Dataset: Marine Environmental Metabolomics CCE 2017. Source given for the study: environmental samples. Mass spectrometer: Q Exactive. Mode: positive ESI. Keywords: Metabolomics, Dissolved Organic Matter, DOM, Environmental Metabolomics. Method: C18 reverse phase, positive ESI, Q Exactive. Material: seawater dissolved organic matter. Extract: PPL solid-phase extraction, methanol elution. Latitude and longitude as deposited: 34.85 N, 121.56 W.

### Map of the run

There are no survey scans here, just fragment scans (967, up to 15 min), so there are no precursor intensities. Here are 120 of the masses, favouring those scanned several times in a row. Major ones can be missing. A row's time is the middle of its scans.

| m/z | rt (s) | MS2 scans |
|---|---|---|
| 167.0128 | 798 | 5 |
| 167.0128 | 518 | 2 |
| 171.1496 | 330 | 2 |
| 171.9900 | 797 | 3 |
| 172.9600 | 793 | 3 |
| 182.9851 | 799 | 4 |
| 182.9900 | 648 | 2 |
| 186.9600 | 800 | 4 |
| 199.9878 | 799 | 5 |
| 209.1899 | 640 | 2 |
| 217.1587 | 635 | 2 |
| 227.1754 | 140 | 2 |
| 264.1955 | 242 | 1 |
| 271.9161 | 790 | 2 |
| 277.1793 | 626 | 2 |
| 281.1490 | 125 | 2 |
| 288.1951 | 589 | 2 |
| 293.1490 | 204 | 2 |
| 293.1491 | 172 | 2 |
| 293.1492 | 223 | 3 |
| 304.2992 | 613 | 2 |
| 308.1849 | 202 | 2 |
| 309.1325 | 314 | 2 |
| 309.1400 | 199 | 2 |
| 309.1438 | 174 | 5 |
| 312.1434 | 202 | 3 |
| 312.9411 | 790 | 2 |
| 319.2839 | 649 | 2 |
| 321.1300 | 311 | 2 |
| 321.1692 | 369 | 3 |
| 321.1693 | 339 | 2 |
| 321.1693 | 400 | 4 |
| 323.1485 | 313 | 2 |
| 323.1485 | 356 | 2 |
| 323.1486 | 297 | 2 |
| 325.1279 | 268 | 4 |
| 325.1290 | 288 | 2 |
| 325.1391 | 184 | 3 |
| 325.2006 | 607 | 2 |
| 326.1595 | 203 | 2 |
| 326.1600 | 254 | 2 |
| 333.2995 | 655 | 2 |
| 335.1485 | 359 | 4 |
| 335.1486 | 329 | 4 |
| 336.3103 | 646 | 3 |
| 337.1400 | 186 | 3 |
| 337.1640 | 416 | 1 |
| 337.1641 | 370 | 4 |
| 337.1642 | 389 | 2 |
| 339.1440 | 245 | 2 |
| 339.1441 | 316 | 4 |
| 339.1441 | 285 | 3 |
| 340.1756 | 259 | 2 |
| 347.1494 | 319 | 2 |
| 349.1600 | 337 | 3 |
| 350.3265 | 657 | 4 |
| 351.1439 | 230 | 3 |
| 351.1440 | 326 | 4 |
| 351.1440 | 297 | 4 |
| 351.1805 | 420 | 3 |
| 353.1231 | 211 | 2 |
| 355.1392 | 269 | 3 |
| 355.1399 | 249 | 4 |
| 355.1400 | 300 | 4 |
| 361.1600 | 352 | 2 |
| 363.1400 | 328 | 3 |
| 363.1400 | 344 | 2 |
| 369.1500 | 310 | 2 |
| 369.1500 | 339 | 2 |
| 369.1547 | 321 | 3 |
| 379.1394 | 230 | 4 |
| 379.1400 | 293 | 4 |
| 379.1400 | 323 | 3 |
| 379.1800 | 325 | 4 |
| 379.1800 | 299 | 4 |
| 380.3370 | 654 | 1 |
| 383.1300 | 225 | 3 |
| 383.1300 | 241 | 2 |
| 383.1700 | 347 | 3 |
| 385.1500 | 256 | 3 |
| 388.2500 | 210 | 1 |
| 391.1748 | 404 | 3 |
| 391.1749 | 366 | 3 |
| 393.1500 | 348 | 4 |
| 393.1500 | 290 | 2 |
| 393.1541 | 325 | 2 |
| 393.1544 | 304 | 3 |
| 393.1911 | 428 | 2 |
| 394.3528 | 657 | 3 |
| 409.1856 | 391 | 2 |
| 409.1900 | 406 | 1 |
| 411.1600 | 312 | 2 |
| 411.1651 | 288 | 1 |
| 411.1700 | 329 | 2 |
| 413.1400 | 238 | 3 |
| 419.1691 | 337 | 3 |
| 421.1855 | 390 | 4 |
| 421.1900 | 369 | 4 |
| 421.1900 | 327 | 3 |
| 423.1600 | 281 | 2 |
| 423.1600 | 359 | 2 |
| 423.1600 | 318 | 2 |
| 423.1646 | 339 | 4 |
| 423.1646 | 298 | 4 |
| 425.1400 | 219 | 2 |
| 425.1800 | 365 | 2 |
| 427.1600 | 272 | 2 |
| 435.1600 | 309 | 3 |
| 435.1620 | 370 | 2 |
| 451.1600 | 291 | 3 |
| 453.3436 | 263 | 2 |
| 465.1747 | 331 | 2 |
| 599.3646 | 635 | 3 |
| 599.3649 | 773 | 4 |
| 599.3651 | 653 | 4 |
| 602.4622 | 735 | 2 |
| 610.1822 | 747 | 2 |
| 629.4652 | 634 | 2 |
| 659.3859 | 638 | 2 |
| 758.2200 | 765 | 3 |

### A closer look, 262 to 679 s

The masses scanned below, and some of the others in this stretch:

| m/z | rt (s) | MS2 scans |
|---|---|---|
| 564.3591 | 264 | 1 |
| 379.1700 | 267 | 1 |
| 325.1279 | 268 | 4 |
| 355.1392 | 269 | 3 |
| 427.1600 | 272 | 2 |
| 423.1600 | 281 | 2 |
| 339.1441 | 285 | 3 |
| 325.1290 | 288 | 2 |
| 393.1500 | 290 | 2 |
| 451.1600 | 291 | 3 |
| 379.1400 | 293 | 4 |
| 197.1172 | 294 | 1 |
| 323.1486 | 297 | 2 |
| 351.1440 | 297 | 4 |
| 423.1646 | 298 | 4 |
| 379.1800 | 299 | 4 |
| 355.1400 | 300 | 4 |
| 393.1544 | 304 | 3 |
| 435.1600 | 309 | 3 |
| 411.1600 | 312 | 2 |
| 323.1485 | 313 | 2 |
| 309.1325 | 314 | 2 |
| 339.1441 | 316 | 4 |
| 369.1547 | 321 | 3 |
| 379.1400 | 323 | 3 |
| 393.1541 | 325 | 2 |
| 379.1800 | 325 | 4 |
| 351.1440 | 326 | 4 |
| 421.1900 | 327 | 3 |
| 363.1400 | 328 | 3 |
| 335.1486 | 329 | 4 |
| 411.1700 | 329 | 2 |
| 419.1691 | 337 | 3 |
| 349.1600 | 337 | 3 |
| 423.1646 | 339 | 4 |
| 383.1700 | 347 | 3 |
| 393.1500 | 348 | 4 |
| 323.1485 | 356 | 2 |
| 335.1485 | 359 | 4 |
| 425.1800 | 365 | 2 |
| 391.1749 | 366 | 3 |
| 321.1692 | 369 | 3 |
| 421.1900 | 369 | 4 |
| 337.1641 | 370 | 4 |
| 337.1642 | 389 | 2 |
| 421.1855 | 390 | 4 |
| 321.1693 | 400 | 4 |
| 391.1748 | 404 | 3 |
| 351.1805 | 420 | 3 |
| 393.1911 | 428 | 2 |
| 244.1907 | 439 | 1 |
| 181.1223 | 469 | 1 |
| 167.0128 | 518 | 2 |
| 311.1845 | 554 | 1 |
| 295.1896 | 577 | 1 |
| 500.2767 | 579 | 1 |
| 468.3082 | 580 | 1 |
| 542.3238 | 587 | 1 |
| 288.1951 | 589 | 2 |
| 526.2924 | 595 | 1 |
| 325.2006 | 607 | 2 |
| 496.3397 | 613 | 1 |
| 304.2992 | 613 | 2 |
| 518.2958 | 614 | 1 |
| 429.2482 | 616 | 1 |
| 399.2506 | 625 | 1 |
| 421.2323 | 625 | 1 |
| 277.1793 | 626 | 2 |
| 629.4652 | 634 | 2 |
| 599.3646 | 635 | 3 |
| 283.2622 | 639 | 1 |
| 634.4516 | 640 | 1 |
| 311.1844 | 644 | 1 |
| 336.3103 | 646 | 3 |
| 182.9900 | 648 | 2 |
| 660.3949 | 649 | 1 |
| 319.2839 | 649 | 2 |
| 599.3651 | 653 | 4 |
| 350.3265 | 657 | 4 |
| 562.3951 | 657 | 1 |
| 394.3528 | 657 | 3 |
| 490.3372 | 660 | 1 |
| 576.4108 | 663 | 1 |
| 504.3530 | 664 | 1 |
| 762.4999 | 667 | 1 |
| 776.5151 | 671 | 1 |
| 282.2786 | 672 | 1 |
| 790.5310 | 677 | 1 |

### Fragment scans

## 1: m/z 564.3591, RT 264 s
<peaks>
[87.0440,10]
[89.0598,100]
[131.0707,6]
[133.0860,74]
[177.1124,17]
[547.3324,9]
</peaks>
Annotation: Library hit: dodecaethylene glycol; C24H50O13; [M+NH4]+; OCCOCCOCCOCCOCCOCCOCCOCCOCCOCCOCCOCCO.
Peaks: 87.0440 C4H7O2+; 89.0598 C4H9O2+; 131.0707 C6H11O3+; 133.0860 C6H13O3+; 177.1124 C8H17O4+; 547.3324 C24H51O13+ loss of NH3

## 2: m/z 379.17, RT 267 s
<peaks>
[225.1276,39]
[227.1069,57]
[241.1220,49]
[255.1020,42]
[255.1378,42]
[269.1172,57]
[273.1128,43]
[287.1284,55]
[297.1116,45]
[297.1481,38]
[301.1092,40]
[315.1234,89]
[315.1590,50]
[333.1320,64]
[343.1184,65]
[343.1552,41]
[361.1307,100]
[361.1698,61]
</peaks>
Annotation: Likely calcium adduct ion: CaC15H33NO5S+. Confidence 0.65.

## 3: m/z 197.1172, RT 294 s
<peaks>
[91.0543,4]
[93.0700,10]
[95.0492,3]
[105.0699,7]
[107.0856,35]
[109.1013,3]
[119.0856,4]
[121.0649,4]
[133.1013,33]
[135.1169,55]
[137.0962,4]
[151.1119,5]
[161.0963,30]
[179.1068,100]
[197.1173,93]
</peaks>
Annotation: [M+H]+ of Loliolide (C11H16O3); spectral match. CC1(C)CC(O)CC2(C)OC(=O)C=C12.
Peaks: 91.0543 C7H7+ loss of C4H10O3; 93.0700 C7H9+ loss of C4H8O3; 95.0492 C6H7O+ loss of C5H10O2; 105.0699 C8H9+ loss of C3H8O3; 107.0856 C8H11+ loss of C3H6O3; 109.1013 C8H13+ loss of C3H4O3; 119.0856 C9H11+ loss of C2H6O3; 121.0649 C8H9O+ loss of C3H8O2; 133.1013 C10H13+ loss of CH2O2 + H2O; 135.1169 C10H15+ loss of CH2O3; 137.0962 C9H13O+ loss of C2H4O2; 151.1119 C10H15O+ loss of CH2O2; 161.0963 C11H13O+ loss of 2 H2O; 179.1068 C11H15O2+ loss of H2O; 197.1173 C11H17O3+ (precursor)

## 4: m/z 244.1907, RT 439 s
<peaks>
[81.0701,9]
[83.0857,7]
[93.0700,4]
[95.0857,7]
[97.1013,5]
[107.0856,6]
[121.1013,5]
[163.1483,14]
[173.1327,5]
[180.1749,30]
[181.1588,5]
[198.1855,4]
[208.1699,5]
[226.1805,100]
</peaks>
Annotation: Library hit: N-Undecanoylglycine; C13H25NO3; [M+H]+; CCCCCCCCCCC(=O)NCC(=O)O. Chain, branch and double-bond positions are not determined.
Peaks: 81.0701 C6H9+ loss of C7H17NO3; 83.0857 C6H11+ loss of C7H15NO3; 95.0857 C7H11+ loss of C6H15NO3; 97.1013 C7H13+ loss of C6H13NO3; 107.0856 C8H11+; 121.1013 C9H13+; 163.1483 C12H19+; 173.1327 C13H17+; 180.1749 C12H22N+ loss of CH2O2 + H2O; 181.1588 C12H21O+ loss of CH5NO2; 198.1855 C12H24NO+ loss of CH2O2; 226.1805 C13H24NO2+ loss of H2O

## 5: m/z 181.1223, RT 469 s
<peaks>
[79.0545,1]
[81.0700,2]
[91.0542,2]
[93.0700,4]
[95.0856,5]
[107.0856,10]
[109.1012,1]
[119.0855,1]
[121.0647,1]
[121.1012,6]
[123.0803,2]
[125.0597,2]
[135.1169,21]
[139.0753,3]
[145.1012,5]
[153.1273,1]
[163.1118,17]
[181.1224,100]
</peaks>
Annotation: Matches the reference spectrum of Dihydroactinidiolide. Formula C11H16O2, ion [M+H]+, structure CC1(C)CCCC2(C)OC(=O)C=C12.
Peaks: 79.0545 C6H7+ loss of C5H10O2; 81.0700 C6H9+ loss of C5H8O2; 91.0542 C7H7+ loss of C4H10O2; 93.0700 C7H9+ loss of C4H8O2; 95.0856 C7H11+ loss of C4H6O2; 107.0856 C8H11+ loss of C3H6O2; 109.1012 C8H13+ loss of C3H4O2; 119.0855 C9H11+ loss of C2H6O2; 121.0647 C8H9O+ loss of C3H8O; 121.1012 C9H13+ loss of C2H4O2; 123.0803 C8H11O+ loss of C3H6O; 125.0597 C7H9O2+ loss of C4H8; 135.1169 C10H15+ loss of CH2O2; 139.0753 C8H11O2+ loss of C3H6; 145.1012 C11H13+ loss of 2 H2O; 153.1273 C10H17O+ loss of CO; 163.1118 C11H15O+ loss of H2O; 181.1224 C11H17O2+ (precursor)

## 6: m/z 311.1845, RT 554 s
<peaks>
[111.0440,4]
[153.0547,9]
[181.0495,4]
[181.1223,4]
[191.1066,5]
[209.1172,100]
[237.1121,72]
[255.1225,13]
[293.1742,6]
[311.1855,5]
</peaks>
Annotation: C18H26NO2, seen as [M+Na]+. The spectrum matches pranolium, C(O)(COc1cccc2ccccc12)C[N+](C)(C)C(C)C (MSI level 2). Stereochemistry is not determined.
Peaks: 111.0440 C6H7O2+; 181.1223 C11H17O2+ loss of C7H9NNa; 191.1066 C12H15O2+ loss of C6H11NNa; 209.1172 C13H16NNa+•; 237.1121 C14H16NNaO+•; 255.1225 C14H18NNaO2+•; 311.1855 C18H26NNaO2+ (precursor)

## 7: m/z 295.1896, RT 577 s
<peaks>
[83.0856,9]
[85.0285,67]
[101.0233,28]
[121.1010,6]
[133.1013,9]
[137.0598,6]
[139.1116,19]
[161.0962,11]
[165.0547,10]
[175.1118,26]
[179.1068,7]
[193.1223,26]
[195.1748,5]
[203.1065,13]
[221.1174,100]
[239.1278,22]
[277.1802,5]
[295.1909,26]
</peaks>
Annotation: 6-Gingerol, C17H26O4, [M+H]+, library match (level 2). SMILES CCCCCC(O)CC(=O)CCc1ccc(O)c(OC)c1.
Peaks: 85.0285 C4H5O2+; 101.0233 C4H5O3+ loss of C13H22O; 121.1010 C9H13+ loss of C8H14O4; 139.1116 C9H15O+ loss of C8H12O3; 165.0547 C9H9O3+ loss of C8H18O; 175.1118 C12H15O+ loss of C5H12O3; 179.1068 C11H15O2+ loss of C6H12O2; 193.1223 C12H17O2+ loss of C5H10O2; 221.1174 C13H17O3+ loss of C4H10O; 239.1278 C13H19O4+ loss of C4H8; 295.1909 C17H27O4+ (precursor)

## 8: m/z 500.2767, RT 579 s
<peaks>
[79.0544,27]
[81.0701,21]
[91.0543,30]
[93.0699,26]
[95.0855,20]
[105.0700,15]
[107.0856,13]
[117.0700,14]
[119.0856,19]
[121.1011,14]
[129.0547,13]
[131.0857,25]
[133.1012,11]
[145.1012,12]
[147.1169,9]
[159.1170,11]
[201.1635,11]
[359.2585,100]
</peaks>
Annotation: Lipid: LPE 20:5 (C25H42NO7P, [M+H]+).
Peaks: 79.0544 C6H7+; 81.0701 C6H9+; 91.0543 C7H7+; 93.0699 C7H9+; 95.0855 C7H11+; 105.0700 C8H9+; 107.0856 C8H11+; 117.0700 C9H9+; 119.0856 C9H11+; 121.1011 C9H13+; 129.0547 C6H9O3+; 131.0857 C10H11+; 133.1012 C10H13+; 145.1012 C11H13+; 147.1169 C11H15+; 159.1170 C12H15+; 201.1635 C15H21+; 359.2585 C23H35O3+ loss of C2H8NO4P

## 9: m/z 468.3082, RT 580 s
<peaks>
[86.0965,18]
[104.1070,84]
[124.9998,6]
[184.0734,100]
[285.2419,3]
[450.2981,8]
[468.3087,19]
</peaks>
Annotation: Level 3: LPC 14:0 | C22H46NO7P | [M+H]+.
Peaks: 86.0965 C5H12N+; 104.1070 C5H14NO+; 124.9998 C2H6O4P+; 184.0734 C5H15NO4P+; 450.2981 C22H45NO6P+ loss of H2O; 468.3087 C22H47NO7P+ (precursor)

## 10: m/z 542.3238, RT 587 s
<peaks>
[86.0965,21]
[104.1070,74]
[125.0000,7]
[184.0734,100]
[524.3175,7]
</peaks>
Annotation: [M+H]+ of LPC 20:5, C28H48NO7P (rule-based lipid annotation).
Peaks: 86.0965 C5H12N+; 104.1070 C5H14NO+; 125.0000 C2H6O4P+; 184.0734 C5H15NO4P+

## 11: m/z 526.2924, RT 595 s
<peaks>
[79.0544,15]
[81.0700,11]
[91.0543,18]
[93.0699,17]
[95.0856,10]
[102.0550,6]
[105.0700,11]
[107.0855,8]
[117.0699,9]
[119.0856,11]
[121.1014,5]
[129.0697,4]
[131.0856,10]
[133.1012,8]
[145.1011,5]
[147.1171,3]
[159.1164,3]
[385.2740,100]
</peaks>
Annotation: Lipid: LPE 22:6 (C27H44NO7P, [M+H]+).
Peaks: 79.0544 C6H7+; 81.0700 C6H9+; 91.0543 C7H7+; 93.0699 C7H9+; 95.0856 C7H11+; 102.0550 C4H8NO2+; 105.0700 C8H9+; 107.0855 C8H11+; 117.0699 C9H9+; 119.0856 C9H11+; 121.1014 C9H13+; 131.0856 C10H11+; 133.1012 C10H13+; 145.1011 C11H13+; 385.2740 C25H37O3+ loss of C2H8NO4P

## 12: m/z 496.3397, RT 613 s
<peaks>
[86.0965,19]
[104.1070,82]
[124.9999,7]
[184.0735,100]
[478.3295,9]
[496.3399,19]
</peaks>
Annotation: [M+H]+ of LPC 16:0, C24H50NO7P (rule-based lipid annotation).
Peaks: 86.0965 C5H12N+; 104.1070 C5H14NO+; 124.9999 C2H6O4P+; 184.0735 C5H15NO4P+; 478.3295 C24H49NO6P+ loss of H2O; 496.3399 C24H51NO7P+ (precursor)

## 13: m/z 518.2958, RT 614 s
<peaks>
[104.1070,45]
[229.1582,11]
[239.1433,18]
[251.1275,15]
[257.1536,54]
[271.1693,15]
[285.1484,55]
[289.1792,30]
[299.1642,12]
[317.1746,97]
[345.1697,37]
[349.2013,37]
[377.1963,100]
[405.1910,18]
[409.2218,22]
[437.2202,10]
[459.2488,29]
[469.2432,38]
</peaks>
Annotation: Fragments with one fitting formula: 104.1070 C5H14NO+. Often a marker: 104.1070 (choline); isomers are possible.

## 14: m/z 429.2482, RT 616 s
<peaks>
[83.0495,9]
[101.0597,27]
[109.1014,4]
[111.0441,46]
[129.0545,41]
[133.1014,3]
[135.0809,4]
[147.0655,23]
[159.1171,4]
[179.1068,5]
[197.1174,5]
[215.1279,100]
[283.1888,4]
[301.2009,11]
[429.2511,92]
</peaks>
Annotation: Possibly a dimer of the ion at 215.1279. Fragments with one fitting formula: 147.0655 C6H11O4+, 129.0545 C6H9O3+, 111.0441 C6H7O2+, 101.0597 C5H9O2+, 83.0495 C5H7O+.

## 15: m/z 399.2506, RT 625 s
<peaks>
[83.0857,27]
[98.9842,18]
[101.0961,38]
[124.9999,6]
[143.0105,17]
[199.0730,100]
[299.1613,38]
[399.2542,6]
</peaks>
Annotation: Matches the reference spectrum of Tri(butoxyethyl)phosphate. Formula C18H39O7P, ion [M+H]+, structure CCCCOCCOP(=O)(OCCOCCCC)OCCOCCCC.
Peaks: 83.0857 C6H11+; 98.9842 H4O4P+; 101.0961 C6H13O+; 124.9999 C2H6O4P+; 143.0105 C2H8O5P+; 199.0730 C6H16O5P+; 299.1613 C12H28O6P+ loss of C6H12O; 399.2542 C18H40O7P+ (precursor)

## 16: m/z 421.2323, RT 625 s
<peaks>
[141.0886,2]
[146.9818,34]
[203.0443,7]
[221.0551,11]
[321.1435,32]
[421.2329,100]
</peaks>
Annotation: Comes out with scan 15, and the two masses fit one molecule, C18H39O7P, as [M+H]+ there and [M+Na]+ here. Putatively Tri(butoxyethyl)phosphate (C18H39O7P, [M+Na]+): CCCCOCCOP(=O)(OCCOCCCC)OCCOCCCC.
Peaks: 141.0886 C6H14NaO2+; 146.9818 C2H5NaO4P+; 203.0443 C6H13NaO4P+; 221.0551 C6H15NaO5P+; 321.1435 C12H27NaO6P+ loss of C6H12O; 421.2329 C18H39NaO7P+ (precursor)

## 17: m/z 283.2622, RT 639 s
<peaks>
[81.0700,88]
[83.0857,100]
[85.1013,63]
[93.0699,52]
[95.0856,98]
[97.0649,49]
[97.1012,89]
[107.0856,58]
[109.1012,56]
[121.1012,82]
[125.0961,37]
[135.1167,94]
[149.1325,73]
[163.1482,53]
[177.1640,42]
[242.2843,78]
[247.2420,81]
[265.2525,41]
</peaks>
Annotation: C18H34O2, [M+H]+: FA 18:1 or an isomer (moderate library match).
Peaks: 81.0700 C6H9+; 83.0857 C6H11+; 85.1013 C6H13+ loss of C12H22O2; 93.0699 C7H9+; 95.0856 C7H11+ loss of C11H24O2; 97.0649 C6H9O+ loss of C12H26O; 97.1012 C7H13+ loss of C11H22O2; 107.0856 C8H11+; 109.1012 C8H13+ loss of C10H22O2; 121.1012 C9H13+; 125.0961 C8H13O+ loss of C10H22O; 135.1167 C10H15+; 149.1325 C11H17+; 247.2420 C18H31+ loss of 2 H2O; 265.2525 C18H33O+ loss of H2O

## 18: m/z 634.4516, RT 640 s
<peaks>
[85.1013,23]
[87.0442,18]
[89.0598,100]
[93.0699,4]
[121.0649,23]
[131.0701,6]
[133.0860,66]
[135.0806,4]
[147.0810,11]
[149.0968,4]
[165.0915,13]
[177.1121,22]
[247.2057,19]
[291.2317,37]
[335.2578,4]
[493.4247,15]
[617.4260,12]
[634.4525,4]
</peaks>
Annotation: Formula C33H60O10, ion [M+NH4]+. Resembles Nonoxynol-9 (CCCCCCCCCc1ccc(OCCOCCOCCOCCOCCOCCOCCOCCOCCO)cc1) but not peak for peak; possibly an isomer.
Peaks: 85.1013 C6H13+; 87.0442 C4H7O2+; 89.0598 C4H9O2+; 93.0699 C7H9+; 121.0649 C8H9O+; 131.0701 C6H11O3+; 133.0860 C6H13O3+; 135.0806 C9H11O+; 147.0810 C10H11O+; 149.0968 C10H13O+; 165.0915 C10H13O2+; 177.1121 C8H17O4+; 247.2057 C17H27O+; 291.2317 C19H31O2+; 335.2578 C21H35O3+; 617.4260 C33H61O10+ loss of NH3; 634.4525 C33H64NO10+ (precursor)

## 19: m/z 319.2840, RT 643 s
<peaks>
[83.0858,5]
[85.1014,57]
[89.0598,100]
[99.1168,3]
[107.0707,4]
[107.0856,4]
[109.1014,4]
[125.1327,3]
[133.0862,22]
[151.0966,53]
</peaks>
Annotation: C18H38O4, [M+H]+: Triethylene Glycol Monododecyl Ether or an isomer (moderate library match). CCCCCCCCCCCCOCCOCCOCCO Chain isomers are possible.
Peaks: 85.1014 C6H13+; 99.1168 C7H15+; 107.0707 C4H11O3+; 151.0966 C6H15O4+ loss of C12H24

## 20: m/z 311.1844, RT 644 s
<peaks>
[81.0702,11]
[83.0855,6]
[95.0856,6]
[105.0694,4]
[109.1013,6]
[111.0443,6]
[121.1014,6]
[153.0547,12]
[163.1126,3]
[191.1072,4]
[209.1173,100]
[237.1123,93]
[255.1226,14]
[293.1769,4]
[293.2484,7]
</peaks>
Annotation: [M+Na]+ of C18H26NO2. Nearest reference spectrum pranolium, CC(C)[N+](C)(C)CC(O)COc1cccc2ccccc12; the fit is partial, so an isomer is as likely.
Peaks: 111.0443 C6H7O2+; 153.0547 C9H8NNa+•; 163.1126 C11H15O+ loss of C7H11NNaO; 191.1072 C12H15O2+ loss of C6H11NNa; 209.1173 C13H16NNa+•; 237.1123 C14H16NNaO+•; 255.1226 C14H18NNaO2+•

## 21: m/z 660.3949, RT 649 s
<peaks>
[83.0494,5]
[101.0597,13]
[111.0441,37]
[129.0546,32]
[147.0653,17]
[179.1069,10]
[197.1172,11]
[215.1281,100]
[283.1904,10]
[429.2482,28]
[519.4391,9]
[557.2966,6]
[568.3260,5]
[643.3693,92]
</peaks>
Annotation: Fragments with one fitting formula: 147.0653 C6H11O4+, 129.0546 C6H9O3+, 111.0441 C6H7O2+, 101.0597 C5H9O2+, 83.0494 C5H7O+.

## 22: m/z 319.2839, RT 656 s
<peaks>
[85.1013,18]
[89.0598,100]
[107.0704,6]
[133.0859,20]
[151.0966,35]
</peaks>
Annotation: [M+H]+ of Triethylene Glycol Monododecyl Ether (C18H38O4); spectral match. CCCCCCCCCCCCOCCOCCOCCO Chain isomers are possible.
Peaks: 85.1013 C6H13+; 107.0704 C4H11O3+; 151.0966 C6H15O4+ loss of C12H24

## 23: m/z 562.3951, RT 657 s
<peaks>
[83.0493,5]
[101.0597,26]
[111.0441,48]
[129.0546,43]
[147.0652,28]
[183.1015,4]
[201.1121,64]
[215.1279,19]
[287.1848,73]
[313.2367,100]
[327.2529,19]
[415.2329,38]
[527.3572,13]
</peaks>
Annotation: Fragments with one fitting formula: 147.0652 C6H11O4+, 129.0546 C6H9O3+, 111.0441 C6H7O2+, 101.0597 C5H9O2+, 83.0493 C5H7O+.

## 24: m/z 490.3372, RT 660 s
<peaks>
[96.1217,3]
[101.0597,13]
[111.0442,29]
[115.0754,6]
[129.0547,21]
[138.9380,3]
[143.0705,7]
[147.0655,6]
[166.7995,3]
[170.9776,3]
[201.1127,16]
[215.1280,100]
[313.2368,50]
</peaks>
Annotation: Fragments with one fitting formula: 147.0655 C6H11O4+, 143.0705 C7H11O3+, 129.0547 C6H9O3+, 115.0754 C6H11O2+, 111.0442 C6H7O2+, 101.0597 C5H9O2+.

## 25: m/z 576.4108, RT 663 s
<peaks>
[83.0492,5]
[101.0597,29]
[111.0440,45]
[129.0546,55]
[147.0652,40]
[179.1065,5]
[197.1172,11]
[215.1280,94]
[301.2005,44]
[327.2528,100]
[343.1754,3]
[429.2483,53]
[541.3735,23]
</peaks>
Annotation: Fragments with one fitting formula: 147.0652 C6H11O4+, 129.0546 C6H9O3+, 111.0440 C6H7O2+, 101.0597 C5H9O2+, 83.0492 C5H7O+.

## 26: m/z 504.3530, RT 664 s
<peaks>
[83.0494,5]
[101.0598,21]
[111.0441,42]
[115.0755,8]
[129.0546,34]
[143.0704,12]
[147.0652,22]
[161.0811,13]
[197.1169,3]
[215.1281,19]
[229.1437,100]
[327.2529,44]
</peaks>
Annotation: Fragments with one fitting formula: 161.0811 C7H13O4+, 147.0652 C6H11O4+, 143.0704 C7H11O3+, 129.0546 C6H9O3+, 115.0755 C6H11O2+, 111.0441 C6H7O2+, 101.0598 C5H9O2+.

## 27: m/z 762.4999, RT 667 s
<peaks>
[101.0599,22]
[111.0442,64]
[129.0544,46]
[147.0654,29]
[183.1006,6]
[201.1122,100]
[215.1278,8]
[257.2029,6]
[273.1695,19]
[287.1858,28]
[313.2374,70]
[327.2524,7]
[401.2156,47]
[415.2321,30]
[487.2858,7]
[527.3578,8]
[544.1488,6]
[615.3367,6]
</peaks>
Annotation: Fragments with one fitting formula: 147.0654 C6H11O4+, 129.0544 C6H9O3+, 111.0442 C6H7O2+, 101.0599 C5H9O2+.

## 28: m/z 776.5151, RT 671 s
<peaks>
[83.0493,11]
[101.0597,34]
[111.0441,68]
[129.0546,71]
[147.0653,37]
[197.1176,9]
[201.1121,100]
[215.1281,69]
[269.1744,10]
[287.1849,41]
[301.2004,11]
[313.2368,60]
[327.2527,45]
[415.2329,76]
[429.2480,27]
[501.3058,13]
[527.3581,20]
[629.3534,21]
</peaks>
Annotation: Fragments with one fitting formula: 147.0653 C6H11O4+, 129.0546 C6H9O3+, 111.0441 C6H7O2+, 101.0597 C5H9O2+, 83.0493 C5H7O+.

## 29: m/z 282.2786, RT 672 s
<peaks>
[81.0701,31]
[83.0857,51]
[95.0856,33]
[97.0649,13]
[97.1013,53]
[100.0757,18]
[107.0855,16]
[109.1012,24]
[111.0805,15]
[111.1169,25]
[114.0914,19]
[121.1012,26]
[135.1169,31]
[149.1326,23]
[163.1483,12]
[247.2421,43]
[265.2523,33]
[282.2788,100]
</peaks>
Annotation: C18H35NO, seen as [M+H]+: FA 18:1 amide.
Peaks: 81.0701 C6H9+; 83.0857 C6H11+ loss of C12H25NO; 95.0856 C7H11+ loss of C11H25NO; 97.0649 C6H9O+ loss of C12H27N; 97.1013 C7H13+ loss of C11H23NO; 100.0757 C5H10NO+ loss of C13H26; 107.0855 C8H11+; 109.1012 C8H13+ loss of C10H23NO; 111.0805 C7H11O+ loss of C11H25N; 111.1169 C8H15+ loss of C10H21NO; 114.0914 C6H12NO+ loss of C12H24; 121.1012 C9H13+; 135.1169 C10H15+; 149.1326 C11H17+; 247.2421 C18H31+ loss of H2O + NH3; 265.2523 C18H33O+ loss of NH3; 282.2788 C18H36NO+ (precursor)

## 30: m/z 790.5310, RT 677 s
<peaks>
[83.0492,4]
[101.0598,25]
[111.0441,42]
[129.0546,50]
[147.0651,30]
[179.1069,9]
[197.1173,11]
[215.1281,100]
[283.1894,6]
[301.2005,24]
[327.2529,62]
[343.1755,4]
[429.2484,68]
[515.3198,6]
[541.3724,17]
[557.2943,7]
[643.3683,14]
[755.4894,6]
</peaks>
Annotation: Fragments with one fitting formula: 129.0546 C6H9O3+, 111.0441 C6H7O2+, 101.0598 C5H9O2+.

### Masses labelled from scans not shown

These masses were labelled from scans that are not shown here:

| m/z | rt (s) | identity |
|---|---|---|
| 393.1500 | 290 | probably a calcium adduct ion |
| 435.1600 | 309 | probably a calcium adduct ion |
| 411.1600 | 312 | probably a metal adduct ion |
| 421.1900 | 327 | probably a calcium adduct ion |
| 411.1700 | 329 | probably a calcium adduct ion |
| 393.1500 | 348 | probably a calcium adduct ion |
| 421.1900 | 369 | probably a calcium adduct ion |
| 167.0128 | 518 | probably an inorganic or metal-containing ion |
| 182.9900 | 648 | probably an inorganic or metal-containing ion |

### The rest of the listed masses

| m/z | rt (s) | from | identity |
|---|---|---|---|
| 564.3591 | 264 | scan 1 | putatively dodecaethylene glycol, C24H50O13 [M+NH4]+, usually a lab contaminant |
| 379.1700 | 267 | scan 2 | probably a calcium adduct ion |
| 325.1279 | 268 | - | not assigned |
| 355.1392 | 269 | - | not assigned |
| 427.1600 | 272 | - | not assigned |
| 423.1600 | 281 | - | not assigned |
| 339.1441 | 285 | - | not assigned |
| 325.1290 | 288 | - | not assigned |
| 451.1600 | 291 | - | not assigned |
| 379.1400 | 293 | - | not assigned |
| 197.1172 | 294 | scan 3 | putatively Loliolide, C11H16O3 [M+H]+ |
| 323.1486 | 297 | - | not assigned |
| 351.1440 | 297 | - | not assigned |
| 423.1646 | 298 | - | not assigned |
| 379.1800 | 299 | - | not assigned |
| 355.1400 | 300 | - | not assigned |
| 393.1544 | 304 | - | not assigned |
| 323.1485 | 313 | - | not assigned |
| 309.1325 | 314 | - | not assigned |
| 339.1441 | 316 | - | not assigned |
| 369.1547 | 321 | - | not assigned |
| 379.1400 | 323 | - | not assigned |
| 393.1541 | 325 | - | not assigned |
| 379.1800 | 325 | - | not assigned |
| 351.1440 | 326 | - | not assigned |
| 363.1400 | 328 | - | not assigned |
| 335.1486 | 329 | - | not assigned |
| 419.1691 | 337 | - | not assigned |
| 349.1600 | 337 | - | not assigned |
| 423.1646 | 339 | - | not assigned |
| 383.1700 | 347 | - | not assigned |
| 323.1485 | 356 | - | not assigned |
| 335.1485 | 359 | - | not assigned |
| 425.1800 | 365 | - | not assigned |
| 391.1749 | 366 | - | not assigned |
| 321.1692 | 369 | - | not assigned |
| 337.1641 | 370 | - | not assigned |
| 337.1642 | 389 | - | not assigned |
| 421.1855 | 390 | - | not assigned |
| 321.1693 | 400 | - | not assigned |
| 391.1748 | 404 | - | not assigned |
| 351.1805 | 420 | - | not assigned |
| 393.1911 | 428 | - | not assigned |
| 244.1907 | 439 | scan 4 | putatively N-Undecanoylglycine or an isomer, C13H25NO3 [M+H]+ |
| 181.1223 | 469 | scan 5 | putatively Dihydroactinidiolide, C11H16O2 [M+H]+ |
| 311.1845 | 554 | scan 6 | putatively pranolium, C18H26NO2 [M+Na]+ |
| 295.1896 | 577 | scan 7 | putatively 6-Gingerol, C17H26O4 [M+H]+ |
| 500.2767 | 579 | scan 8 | LPE 20:5, C25H42NO7P [M+H]+ |
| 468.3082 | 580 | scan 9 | LPC 14:0, C22H46NO7P [M+H]+ |
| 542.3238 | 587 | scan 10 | LPC 20:5, C28H48NO7P [M+H]+ |
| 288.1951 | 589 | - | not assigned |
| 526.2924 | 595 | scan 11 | LPE 22:6, C27H44NO7P [M+H]+ |
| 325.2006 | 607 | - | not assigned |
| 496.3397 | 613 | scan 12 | LPC 16:0, C24H50NO7P [M+H]+ |
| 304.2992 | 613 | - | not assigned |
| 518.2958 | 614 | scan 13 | not assigned |
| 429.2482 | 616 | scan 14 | not assigned |
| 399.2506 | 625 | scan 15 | putatively Tri(butoxyethyl)phosphate, C18H39O7P [M+H]+, usually a lab contaminant |
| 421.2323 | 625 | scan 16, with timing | probably [M+Na]+ of the molecule that gives 399.2506 (putatively Tri(butoxyethyl)phosphate), usually a lab contaminant |
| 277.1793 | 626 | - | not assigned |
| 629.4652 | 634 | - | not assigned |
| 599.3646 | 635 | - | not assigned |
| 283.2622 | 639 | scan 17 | tentatively FA 18:1 or an isomer, C18H34O2 [M+H]+ |
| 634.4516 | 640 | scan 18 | tentatively Nonoxynol-9 or an isomer, C33H60O10 [M+NH4]+, usually a lab contaminant |
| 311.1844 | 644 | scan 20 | tentatively pranolium or an isomer, C18H26NO2 [M+Na]+ |
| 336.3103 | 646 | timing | probably [M+NH4]+ of the molecule that gives 319.2839 (putatively Triethylene Glycol Monododecyl Ether or an isomer), usually a lab contaminant |
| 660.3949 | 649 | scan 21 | not assigned |
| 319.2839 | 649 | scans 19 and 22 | putatively Triethylene Glycol Monododecyl Ether or an isomer, C18H38O4 [M+H]+, usually a lab contaminant |
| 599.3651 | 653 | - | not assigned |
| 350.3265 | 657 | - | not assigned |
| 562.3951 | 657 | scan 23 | not assigned |
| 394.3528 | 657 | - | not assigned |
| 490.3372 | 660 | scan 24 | not assigned |
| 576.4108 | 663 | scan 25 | not assigned |
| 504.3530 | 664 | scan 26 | not assigned |
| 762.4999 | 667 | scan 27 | not assigned |
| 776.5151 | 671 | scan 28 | not assigned |
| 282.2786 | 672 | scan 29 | putatively FA 18:1 amide, C18H35NO [M+H]+, usually a lab contaminant |
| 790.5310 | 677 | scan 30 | not assigned |

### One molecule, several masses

- At 625 s, 2 masses probably come from one molecule, putatively Tri(butoxyethyl)phosphate (C18H39O7P), usually a lab contaminant: 399.2506 [M+H]+ and 421.2323 [M+Na]+.
- At 649 s, 2 masses probably come from one molecule, putatively Triethylene Glycol Monododecyl Ether or an isomer (C18H38O4), usually a lab contaminant: 319.2839 [M+H]+ and 336.3103 [M+NH4]+.